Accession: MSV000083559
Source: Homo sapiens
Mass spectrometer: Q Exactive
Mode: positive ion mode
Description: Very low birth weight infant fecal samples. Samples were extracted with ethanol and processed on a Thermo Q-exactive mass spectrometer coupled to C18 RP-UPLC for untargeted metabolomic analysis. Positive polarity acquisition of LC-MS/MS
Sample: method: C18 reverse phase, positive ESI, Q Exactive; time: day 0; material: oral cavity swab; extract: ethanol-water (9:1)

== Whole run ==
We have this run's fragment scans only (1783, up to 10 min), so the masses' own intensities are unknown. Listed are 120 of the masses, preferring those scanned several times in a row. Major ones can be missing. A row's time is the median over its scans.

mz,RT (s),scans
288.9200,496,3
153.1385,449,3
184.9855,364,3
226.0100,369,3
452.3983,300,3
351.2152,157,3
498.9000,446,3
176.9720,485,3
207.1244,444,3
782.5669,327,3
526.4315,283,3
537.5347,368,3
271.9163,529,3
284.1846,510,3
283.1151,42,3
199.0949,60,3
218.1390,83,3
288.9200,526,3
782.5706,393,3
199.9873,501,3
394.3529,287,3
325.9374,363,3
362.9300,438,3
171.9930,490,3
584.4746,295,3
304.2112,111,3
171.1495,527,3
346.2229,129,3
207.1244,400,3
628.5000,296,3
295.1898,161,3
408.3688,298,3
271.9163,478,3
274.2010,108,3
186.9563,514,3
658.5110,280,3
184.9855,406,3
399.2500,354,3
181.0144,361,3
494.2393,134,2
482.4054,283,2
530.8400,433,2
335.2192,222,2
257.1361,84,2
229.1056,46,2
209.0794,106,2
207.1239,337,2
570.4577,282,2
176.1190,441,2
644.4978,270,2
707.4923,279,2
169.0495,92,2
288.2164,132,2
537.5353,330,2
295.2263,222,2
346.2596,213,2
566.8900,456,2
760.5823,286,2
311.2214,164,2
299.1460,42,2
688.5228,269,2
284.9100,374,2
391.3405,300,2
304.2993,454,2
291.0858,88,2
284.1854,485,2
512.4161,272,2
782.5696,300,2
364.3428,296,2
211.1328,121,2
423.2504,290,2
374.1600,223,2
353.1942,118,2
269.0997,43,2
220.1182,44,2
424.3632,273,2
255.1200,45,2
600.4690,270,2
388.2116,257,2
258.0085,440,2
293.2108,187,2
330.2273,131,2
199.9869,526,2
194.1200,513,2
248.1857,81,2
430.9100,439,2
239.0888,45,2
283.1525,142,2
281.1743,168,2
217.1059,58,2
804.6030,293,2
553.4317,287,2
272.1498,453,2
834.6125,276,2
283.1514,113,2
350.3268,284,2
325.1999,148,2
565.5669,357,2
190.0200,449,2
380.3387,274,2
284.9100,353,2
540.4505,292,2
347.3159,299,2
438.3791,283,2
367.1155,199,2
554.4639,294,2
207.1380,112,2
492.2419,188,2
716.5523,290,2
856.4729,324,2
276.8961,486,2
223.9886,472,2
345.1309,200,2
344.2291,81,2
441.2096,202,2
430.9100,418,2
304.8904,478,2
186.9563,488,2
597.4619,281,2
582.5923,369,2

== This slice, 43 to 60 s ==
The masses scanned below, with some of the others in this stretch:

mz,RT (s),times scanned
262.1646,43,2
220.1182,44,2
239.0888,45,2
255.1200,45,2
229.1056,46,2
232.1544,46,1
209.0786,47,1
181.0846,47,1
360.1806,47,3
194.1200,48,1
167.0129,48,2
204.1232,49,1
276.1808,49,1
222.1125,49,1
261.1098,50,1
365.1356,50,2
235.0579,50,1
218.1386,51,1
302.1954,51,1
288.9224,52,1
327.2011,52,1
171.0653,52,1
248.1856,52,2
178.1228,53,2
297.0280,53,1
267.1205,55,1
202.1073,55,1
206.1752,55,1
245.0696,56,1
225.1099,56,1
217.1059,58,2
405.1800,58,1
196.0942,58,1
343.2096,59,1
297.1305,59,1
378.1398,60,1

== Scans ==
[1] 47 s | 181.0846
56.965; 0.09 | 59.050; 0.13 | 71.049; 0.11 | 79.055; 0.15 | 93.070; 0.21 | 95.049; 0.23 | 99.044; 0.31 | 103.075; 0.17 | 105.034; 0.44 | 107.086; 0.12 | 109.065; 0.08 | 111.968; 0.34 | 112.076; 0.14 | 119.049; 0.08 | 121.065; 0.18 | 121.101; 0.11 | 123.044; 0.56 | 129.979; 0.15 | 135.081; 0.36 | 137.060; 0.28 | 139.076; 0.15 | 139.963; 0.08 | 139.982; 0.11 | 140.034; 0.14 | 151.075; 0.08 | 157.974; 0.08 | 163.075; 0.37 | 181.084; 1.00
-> Precursor loses CH2O to 151.075, C2H4O2 to 121.065. Fragments with one fitting formula: 135.081 C9H11O+, 121.101 C9H13+, 112.076 C6H10NO+, 109.065 C7H9O+, 107.086 C8H11+, 99.044 C5H7O2+, 95.049 C6H7O+, 93.070 C7H9+, 79.055 C6H7+, 71.049 C4H7O+, 59.050 C3H7O+. No confident formula. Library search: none.

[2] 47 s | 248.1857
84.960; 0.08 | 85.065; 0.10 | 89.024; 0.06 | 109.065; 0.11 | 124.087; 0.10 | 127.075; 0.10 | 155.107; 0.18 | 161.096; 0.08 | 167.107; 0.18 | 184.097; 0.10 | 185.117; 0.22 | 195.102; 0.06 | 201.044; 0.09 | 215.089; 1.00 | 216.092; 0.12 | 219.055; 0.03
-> C12H26NO4+; most likely C12H22O4 as [M+NH4]+. No structure assigned.

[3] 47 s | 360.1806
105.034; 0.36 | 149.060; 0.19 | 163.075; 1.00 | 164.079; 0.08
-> Tentatively Di(propylene glycol) dibenzoate, CC(COCC(C)OC(=O)c1ccccc1)OC(=O)c1ccccc1 (C20H22O5, [M+NH4]+). (p = 0.62).
Peak assignments: 105.034 C7H5O+; 149.060 C9H9O2+; 163.075 C10H11O2+
Candidates for C20H22O5 [M+NH4]+, with the chance of each: 62% Di(propylene glycol) dibenzoate, CC(COCC(C)OC(=O)c1ccccc1)OC(=O)c1ccccc1; 14% 2-(2-benzoyloxypropoxy)propyl benzoate, CC(COC(=O)c1ccccc1)OCC(C)OC(=O)c1ccccc1; 6% 2-(1-benzoyloxypropan-2-yloxy)propyl benzoate, CC(COC(=O)c1ccccc1)OC(C)COC(=O)c1ccccc1; 4% 3-(3-benzoyloxypropoxy)propyl benzoate, O=C(OCCCOCCCOC(=O)c1ccccc1)c1ccccc1; 14% none of these

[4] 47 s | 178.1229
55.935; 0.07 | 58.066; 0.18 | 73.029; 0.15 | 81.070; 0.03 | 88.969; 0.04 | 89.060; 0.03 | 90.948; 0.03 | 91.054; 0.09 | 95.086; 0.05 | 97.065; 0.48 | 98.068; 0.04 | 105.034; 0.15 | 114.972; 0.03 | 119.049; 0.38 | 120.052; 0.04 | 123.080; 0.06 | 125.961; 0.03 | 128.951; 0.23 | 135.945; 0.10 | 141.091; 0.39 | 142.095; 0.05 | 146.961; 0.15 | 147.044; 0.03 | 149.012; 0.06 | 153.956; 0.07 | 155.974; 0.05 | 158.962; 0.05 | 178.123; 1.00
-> Tentatively trimethyl(phenacyl)azanium, C[N+](C)(C)CC(=O)c1ccccc1 (C11H16NO, [M]+). (p = 0.66).
Peak assignments: 58.066 C3H8N+; 81.070 C6H9+ loss of C5H7NO; 91.054 C7H7+ loss of C4H9NO; 95.086 C7H11+ loss of C4H5NO; 97.065 C6H9O+ loss of C5H7N; 105.034 C7H5O+ loss of C4H11N; 119.049 C8H7O+ loss of C3H9N; 123.080 C8H11O+ loss of C3H5N; 178.123 C11H16NO+ (precursor)
Candidates for C11H16NO [M]+, with the chance of each: 66% trimethyl(phenacyl)azanium, C[N+](C)(C)CC(=O)c1ccccc1; 34% none of these

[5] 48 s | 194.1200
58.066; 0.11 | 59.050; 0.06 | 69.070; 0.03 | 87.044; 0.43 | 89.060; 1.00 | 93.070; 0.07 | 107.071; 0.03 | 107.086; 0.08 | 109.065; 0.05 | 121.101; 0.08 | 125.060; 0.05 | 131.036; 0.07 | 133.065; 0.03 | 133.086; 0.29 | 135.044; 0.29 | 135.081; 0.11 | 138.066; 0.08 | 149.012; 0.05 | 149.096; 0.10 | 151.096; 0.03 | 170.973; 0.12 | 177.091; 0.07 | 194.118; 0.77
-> C11H16NO2+; most likely C11H15NO2 as [M+H]+. No structure assigned. (p = 0.85).
Peak assignments: 58.066 C3H8N+; 59.050 C3H7O+; 87.044 C4H7O2+; 93.070 C7H9+; 107.086 C8H11+ loss of C3H5NO2; 109.065 C7H9O+ loss of C4H7NO; 121.101 C9H13+ loss of C2H3NO2; 125.060 C7H9O2+ loss of C4H7N; 135.044 C8H7O2+ loss of C3H9N; 135.081 C9H11O+ loss of C2H5NO; 149.096 C10H13O+ loss of CH3NO; 177.091 C11H13O2+ loss of NH3; 194.118 C11H16NO2+ (precursor)

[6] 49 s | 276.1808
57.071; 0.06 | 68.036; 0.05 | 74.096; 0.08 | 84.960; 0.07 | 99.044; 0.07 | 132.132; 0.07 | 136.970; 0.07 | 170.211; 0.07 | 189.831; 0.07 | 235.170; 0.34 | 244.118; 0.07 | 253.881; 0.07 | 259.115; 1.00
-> Best ion formula, uncertain: C13H26NO5+. This scan alone may not settle the call. Some main peaks are unassigned, so the spectrum may be mixed.

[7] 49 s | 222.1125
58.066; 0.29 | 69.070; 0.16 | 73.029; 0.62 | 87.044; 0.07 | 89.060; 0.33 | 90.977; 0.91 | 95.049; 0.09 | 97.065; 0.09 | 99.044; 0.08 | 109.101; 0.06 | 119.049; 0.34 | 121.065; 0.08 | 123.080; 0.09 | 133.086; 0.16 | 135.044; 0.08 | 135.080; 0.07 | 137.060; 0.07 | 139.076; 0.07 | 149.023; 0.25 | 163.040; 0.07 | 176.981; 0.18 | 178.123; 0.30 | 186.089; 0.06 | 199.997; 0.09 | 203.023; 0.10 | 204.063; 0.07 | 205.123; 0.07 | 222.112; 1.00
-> Best ion formula, uncertain: C12H16NO3+. (p = 0.61).
Peak assignments: 58.066 C3H8N+; 69.070 C5H9+; 73.029 C3H5O2+; 87.044 C4H7O2+; 95.049 C6H7O+; 97.065 C6H9O+; 99.044 C5H7O2+; 109.101 C8H13+; 119.049 C8H7O+; 121.065 C8H9O+; 123.080 C8H11O+ loss of C4H5NO2; 135.044 C8H7O2+ loss of C4H9NO; 135.080 C9H11O+ loss of C3H5NO2; 137.060 C8H9O2+ loss of C4H7NO; 139.076 C8H11O2+ loss of C4H5NO; 149.023 C8H5O3+ loss of C4H11N; 178.123 C11H16NO+ loss of CO2; 222.112 C12H16NO3+ (precursor)

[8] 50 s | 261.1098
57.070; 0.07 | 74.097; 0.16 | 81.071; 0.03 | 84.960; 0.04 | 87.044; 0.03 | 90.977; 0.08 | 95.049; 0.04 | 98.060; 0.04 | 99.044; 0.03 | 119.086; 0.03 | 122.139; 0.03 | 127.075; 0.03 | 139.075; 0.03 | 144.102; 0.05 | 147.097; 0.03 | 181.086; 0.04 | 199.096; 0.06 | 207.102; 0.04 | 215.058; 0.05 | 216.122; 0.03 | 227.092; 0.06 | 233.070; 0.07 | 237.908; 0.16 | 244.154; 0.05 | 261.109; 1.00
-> Best ion formula, uncertain: C13H18NaO4+. Another ion of the same compound would help confirm this.

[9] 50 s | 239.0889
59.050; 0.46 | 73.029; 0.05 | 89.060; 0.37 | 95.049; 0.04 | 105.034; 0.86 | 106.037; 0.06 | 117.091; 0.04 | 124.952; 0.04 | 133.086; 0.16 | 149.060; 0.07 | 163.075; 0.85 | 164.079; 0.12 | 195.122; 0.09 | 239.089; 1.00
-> Best ion formula, uncertain: C10H16NaO5+. This scan alone may not settle the call. (p = 0.80).
Peak assignments: 59.050 C3H7O+; 73.029 C3H5O2+; 89.060 C4H9O2+; 95.049 C6H7O+; 105.034 C7H5O+; 117.091 C6H13O2+; 133.086 C6H13O3+; 149.060 C9H9O2+; 163.075 C10H11O2+; 239.089 C10H16NaO5+ (precursor)

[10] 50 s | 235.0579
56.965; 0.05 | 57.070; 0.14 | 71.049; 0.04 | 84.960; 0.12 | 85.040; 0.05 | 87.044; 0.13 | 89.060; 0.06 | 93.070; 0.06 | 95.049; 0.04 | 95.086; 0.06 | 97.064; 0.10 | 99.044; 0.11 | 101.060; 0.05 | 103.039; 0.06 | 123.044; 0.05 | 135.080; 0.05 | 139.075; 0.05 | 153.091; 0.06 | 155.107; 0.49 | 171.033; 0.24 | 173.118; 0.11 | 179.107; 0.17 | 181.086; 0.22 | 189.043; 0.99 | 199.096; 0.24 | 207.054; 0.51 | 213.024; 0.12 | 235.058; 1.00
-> Best ion formula, uncertain: C10H12NaO5+. Another ion of the same compound would help confirm this. Some main peaks are unassigned, so the spectrum may be mixed.

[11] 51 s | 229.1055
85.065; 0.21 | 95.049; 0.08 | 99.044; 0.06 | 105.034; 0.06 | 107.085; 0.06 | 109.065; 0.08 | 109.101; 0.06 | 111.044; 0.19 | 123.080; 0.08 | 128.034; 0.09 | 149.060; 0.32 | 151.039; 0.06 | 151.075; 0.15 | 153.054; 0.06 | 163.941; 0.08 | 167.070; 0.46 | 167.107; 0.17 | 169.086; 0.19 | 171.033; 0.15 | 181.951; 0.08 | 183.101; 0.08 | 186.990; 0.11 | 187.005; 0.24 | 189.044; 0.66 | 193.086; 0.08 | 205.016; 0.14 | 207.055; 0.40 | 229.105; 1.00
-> Best ion formula, uncertain: C9H18NaO5+. This scan alone may not settle the call.

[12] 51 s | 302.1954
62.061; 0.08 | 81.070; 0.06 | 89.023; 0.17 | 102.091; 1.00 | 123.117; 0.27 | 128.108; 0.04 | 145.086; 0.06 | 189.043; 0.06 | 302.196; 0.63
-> Tentatively CC1(C)CC(OC(=O)CCC(=O)O)CC(C)(C)N1CCO (C15H27NO5, [M+H]+). (p = 0.63).
Peak assignments: 62.061 C2H8NO+; 81.070 C6H9+; 89.023 C3H5O3+; 102.091 C5H12NO+; 123.117 C9H15+; 128.108 C7H14NO+; 145.086 C7H13O3+; 302.196 C15H28NO5+ (precursor)
Candidates for C15H27NO5 [M+H]+, with the chance of each: 63% CC1(C)CC(OC(=O)CCC(=O)O)CC(C)(C)N1CCO; 5% CC1(C)CC(O)CC(C)(C)N1CCOC(=O)CCC(=O)O; 4% CCON1C(C)(C)CC(OC(=O)CCC(=O)O)CC1(C)C; 3% CC(O)N1C(C)(C)CC(OC(=O)CCC(=O)O)CC1(C)C; 25% none of these

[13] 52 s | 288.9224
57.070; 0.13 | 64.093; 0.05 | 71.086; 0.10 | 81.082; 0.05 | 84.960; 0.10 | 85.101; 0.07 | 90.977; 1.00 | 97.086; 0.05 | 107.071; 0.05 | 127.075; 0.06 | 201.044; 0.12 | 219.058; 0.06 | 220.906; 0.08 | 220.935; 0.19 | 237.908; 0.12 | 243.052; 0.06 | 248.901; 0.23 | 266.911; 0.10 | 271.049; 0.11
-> Likely inorganic or metal-containing ion. This scan alone may not settle the call. (p = 0.76)

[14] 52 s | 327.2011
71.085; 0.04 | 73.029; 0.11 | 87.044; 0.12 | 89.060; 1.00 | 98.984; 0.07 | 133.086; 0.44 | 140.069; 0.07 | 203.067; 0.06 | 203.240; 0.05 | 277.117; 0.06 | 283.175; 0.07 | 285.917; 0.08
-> Tentatively heptaethylene glycol, OCCOCCOCCOCCOCCOCCOCCO (C14H30O8, [M+H]+). (p = 0.57). Likely class: Organooxygen compounds.
Peak assignments: 71.085 C5H11+; 73.029 C3H5O2+; 87.044 C4H7O2+; 89.060 C4H9O2+; 133.086 C6H13O3+; 283.175 C12H27O7+ loss of C2H4O
Candidates for C14H30O8 [M+H]+, with the chance of each: 57% heptaethylene glycol, OCCOCCOCCOCCOCCOCCOCCO; 43% none of these

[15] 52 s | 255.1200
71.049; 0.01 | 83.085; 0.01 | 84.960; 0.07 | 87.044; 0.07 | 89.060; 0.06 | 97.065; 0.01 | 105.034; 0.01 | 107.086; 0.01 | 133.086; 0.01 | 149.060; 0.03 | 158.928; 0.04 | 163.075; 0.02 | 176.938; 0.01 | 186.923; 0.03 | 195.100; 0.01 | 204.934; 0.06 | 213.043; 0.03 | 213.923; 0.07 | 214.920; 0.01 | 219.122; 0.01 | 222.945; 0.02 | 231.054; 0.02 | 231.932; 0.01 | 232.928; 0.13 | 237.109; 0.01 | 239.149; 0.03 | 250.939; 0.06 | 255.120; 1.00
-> Best ion formula, uncertain: C11H20NaO5+. This scan alone may not settle the call.

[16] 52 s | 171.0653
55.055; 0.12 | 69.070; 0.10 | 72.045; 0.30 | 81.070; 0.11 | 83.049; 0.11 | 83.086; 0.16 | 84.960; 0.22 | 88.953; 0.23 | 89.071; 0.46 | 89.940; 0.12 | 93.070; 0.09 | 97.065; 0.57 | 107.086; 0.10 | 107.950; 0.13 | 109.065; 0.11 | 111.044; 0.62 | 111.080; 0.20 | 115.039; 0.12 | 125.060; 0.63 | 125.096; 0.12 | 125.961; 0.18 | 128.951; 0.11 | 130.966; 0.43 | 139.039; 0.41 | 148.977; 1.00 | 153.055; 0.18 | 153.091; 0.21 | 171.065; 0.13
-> C8H11O4+; most likely C8H10O4 as [M+H]+. No structure assigned.

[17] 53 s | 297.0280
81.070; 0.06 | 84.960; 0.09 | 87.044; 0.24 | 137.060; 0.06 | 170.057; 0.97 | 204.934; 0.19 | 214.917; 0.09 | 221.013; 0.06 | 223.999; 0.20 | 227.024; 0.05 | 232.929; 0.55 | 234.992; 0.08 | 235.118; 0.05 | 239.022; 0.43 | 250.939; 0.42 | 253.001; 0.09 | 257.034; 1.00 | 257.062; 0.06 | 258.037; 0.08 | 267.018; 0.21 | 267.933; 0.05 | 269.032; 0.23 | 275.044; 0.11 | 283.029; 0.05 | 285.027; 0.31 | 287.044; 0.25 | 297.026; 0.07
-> Precursor loses CO to 269.032, CH2O to 267.018. Fragments with one fitting formula: 87.044 C4H7O2+, 81.070 C6H9+. No confident formula. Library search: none.

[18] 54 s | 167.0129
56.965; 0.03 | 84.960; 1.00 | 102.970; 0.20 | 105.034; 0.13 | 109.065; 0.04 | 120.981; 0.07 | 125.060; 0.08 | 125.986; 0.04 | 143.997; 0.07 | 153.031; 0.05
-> Likely inorganic or metal-containing ion. (p = 0.80)

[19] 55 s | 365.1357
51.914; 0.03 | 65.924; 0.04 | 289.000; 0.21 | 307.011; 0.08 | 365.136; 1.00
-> Best ion formula, uncertain: C20H22NaO5+. This scan alone may not settle the call.

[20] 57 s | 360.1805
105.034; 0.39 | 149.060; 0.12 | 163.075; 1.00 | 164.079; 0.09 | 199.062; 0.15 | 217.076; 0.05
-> Tentatively Di(propylene glycol) dibenzoate, CC(COCC(C)OC(=O)c1ccccc1)OC(=O)c1ccccc1 (C20H22O5, [M+NH4]+). (p = 0.61). Likely class: Benzene and substituted derivatives.
Peak assignments: 105.034 C7H5O+; 149.060 C9H9O2+; 163.075 C10H11O2+; 199.062 C12H9NO2+•
Candidates for C20H22O5 [M+NH4]+, with the chance of each: 61% Di(propylene glycol) dibenzoate, CC(COCC(C)OC(=O)c1ccccc1)OC(=O)c1ccccc1; 14% 2-(2-benzoyloxypropoxy)propyl benzoate, CC(COC(=O)c1ccccc1)OCC(C)OC(=O)c1ccccc1; 6% 2-(1-benzoyloxypropan-2-yloxy)propyl benzoate, CC(COC(=O)c1ccccc1)OC(C)COC(=O)c1ccccc1; 4% 3-(3-benzoyloxypropoxy)propyl benzoate, O=C(OCCCOCCCOC(=O)c1ccccc1)c1ccccc1; 15% none of these

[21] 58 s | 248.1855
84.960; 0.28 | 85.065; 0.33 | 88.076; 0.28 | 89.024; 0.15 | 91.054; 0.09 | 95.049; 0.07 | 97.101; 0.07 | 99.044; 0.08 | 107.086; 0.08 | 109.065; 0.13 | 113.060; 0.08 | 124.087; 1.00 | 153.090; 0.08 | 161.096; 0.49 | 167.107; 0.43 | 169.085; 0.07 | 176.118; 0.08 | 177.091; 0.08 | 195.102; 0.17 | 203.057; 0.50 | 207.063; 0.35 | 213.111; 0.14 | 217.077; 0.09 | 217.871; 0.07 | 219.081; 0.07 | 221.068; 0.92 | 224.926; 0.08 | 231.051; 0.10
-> Best ion formula, uncertain: C12H26NO4+. This scan alone may not settle the call. Some main peaks are unassigned, so the spectrum may be mixed.

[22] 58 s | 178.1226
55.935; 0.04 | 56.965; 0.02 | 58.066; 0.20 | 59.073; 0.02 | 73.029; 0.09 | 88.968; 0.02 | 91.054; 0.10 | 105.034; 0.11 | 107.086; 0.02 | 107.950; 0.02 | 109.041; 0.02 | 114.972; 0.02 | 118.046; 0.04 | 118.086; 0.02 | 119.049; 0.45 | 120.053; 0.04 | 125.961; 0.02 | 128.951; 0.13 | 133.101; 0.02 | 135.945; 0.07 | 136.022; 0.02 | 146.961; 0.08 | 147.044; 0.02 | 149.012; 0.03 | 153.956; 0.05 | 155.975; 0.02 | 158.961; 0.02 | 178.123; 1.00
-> C11H16NO+; most likely C11H16NO as [M]+. No structure assigned. (p = 0.82).
Peak assignments: 58.066 C3H8N+; 91.054 C7H7+ loss of C4H9NO; 105.034 C7H5O+ loss of C4H11N; 119.049 C8H7O+ loss of C3H9N; 133.101 C10H13+ loss of CH3NO; 178.123 C11H16NO+ (precursor)
Candidates for C11H16NO [M]+, with the chance of each: 52% trimethyl(phenacyl)azanium, C[N+](C)(C)CC(=O)c1ccccc1; 48% none of these

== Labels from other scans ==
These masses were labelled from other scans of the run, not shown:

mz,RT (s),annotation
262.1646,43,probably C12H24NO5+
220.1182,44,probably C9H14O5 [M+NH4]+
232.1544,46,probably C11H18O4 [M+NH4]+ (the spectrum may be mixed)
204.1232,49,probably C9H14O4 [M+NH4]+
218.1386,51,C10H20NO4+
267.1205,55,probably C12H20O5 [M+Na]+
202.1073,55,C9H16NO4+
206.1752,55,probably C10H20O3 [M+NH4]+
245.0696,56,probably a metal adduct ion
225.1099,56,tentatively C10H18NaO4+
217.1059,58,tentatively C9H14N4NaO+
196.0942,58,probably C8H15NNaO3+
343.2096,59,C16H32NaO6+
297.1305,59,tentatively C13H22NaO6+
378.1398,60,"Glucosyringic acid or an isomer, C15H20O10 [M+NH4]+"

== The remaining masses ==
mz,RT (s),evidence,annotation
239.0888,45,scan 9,tentatively C10H16NaO5+
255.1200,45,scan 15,tentatively C11H20NaO5+
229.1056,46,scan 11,tentatively C9H18NaO5+
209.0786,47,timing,probably [M+Na]+ of the molecule that gives 204.1232 (C9H14O4)
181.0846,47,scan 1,unassigned
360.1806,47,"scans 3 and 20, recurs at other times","tentatively Di(propylene glycol) dibenzoate, C20H22O5 [M+NH4]+, usually a lab contaminant (perhaps background, or a peak's tail)"
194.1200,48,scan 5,probably C11H15NO2 [M+H]+
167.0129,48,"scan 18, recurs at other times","probably an inorganic or metal-containing ion (perhaps background, or a peak's tail)"
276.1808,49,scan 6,tentatively C13H26NO5+ (the spectrum may be mixed)
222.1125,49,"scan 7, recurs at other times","tentatively C12H16NO3+ (perhaps background, or a peak's tail)"
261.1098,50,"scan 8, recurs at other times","tentatively C13H18NaO4+ (perhaps background, or a peak's tail)"
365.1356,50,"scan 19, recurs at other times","tentatively C20H22NaO5+ (perhaps background, or a peak's tail)"
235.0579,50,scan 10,tentatively C10H12NaO5+ (the spectrum may be mixed)
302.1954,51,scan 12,"tentatively CC1(C)CC(OC(=O)CCC(=O)O)CC(C)(C)N1CCO, C15H27NO5 [M+H]+, usually a lab contaminant"
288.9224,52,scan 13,probably an inorganic or metal-containing ion
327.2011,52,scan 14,"tentatively heptaethylene glycol, C14H30O8 [M+H]+, usually a lab contaminant"
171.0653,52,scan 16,probably C8H10O4 [M+H]+
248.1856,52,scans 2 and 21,probably C12H22O4 [M+NH4]+
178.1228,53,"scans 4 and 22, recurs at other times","tentatively trimethyl(phenacyl)azanium, C11H16NO [M]+ (perhaps background, or a peak's tail)"
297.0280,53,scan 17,unassigned
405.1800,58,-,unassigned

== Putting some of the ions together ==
- At 49 s, 2 masses probably come from one molecule, C9H14O4: 204.1232 [M+NH4]+ and 209.0786 [M+Na]+.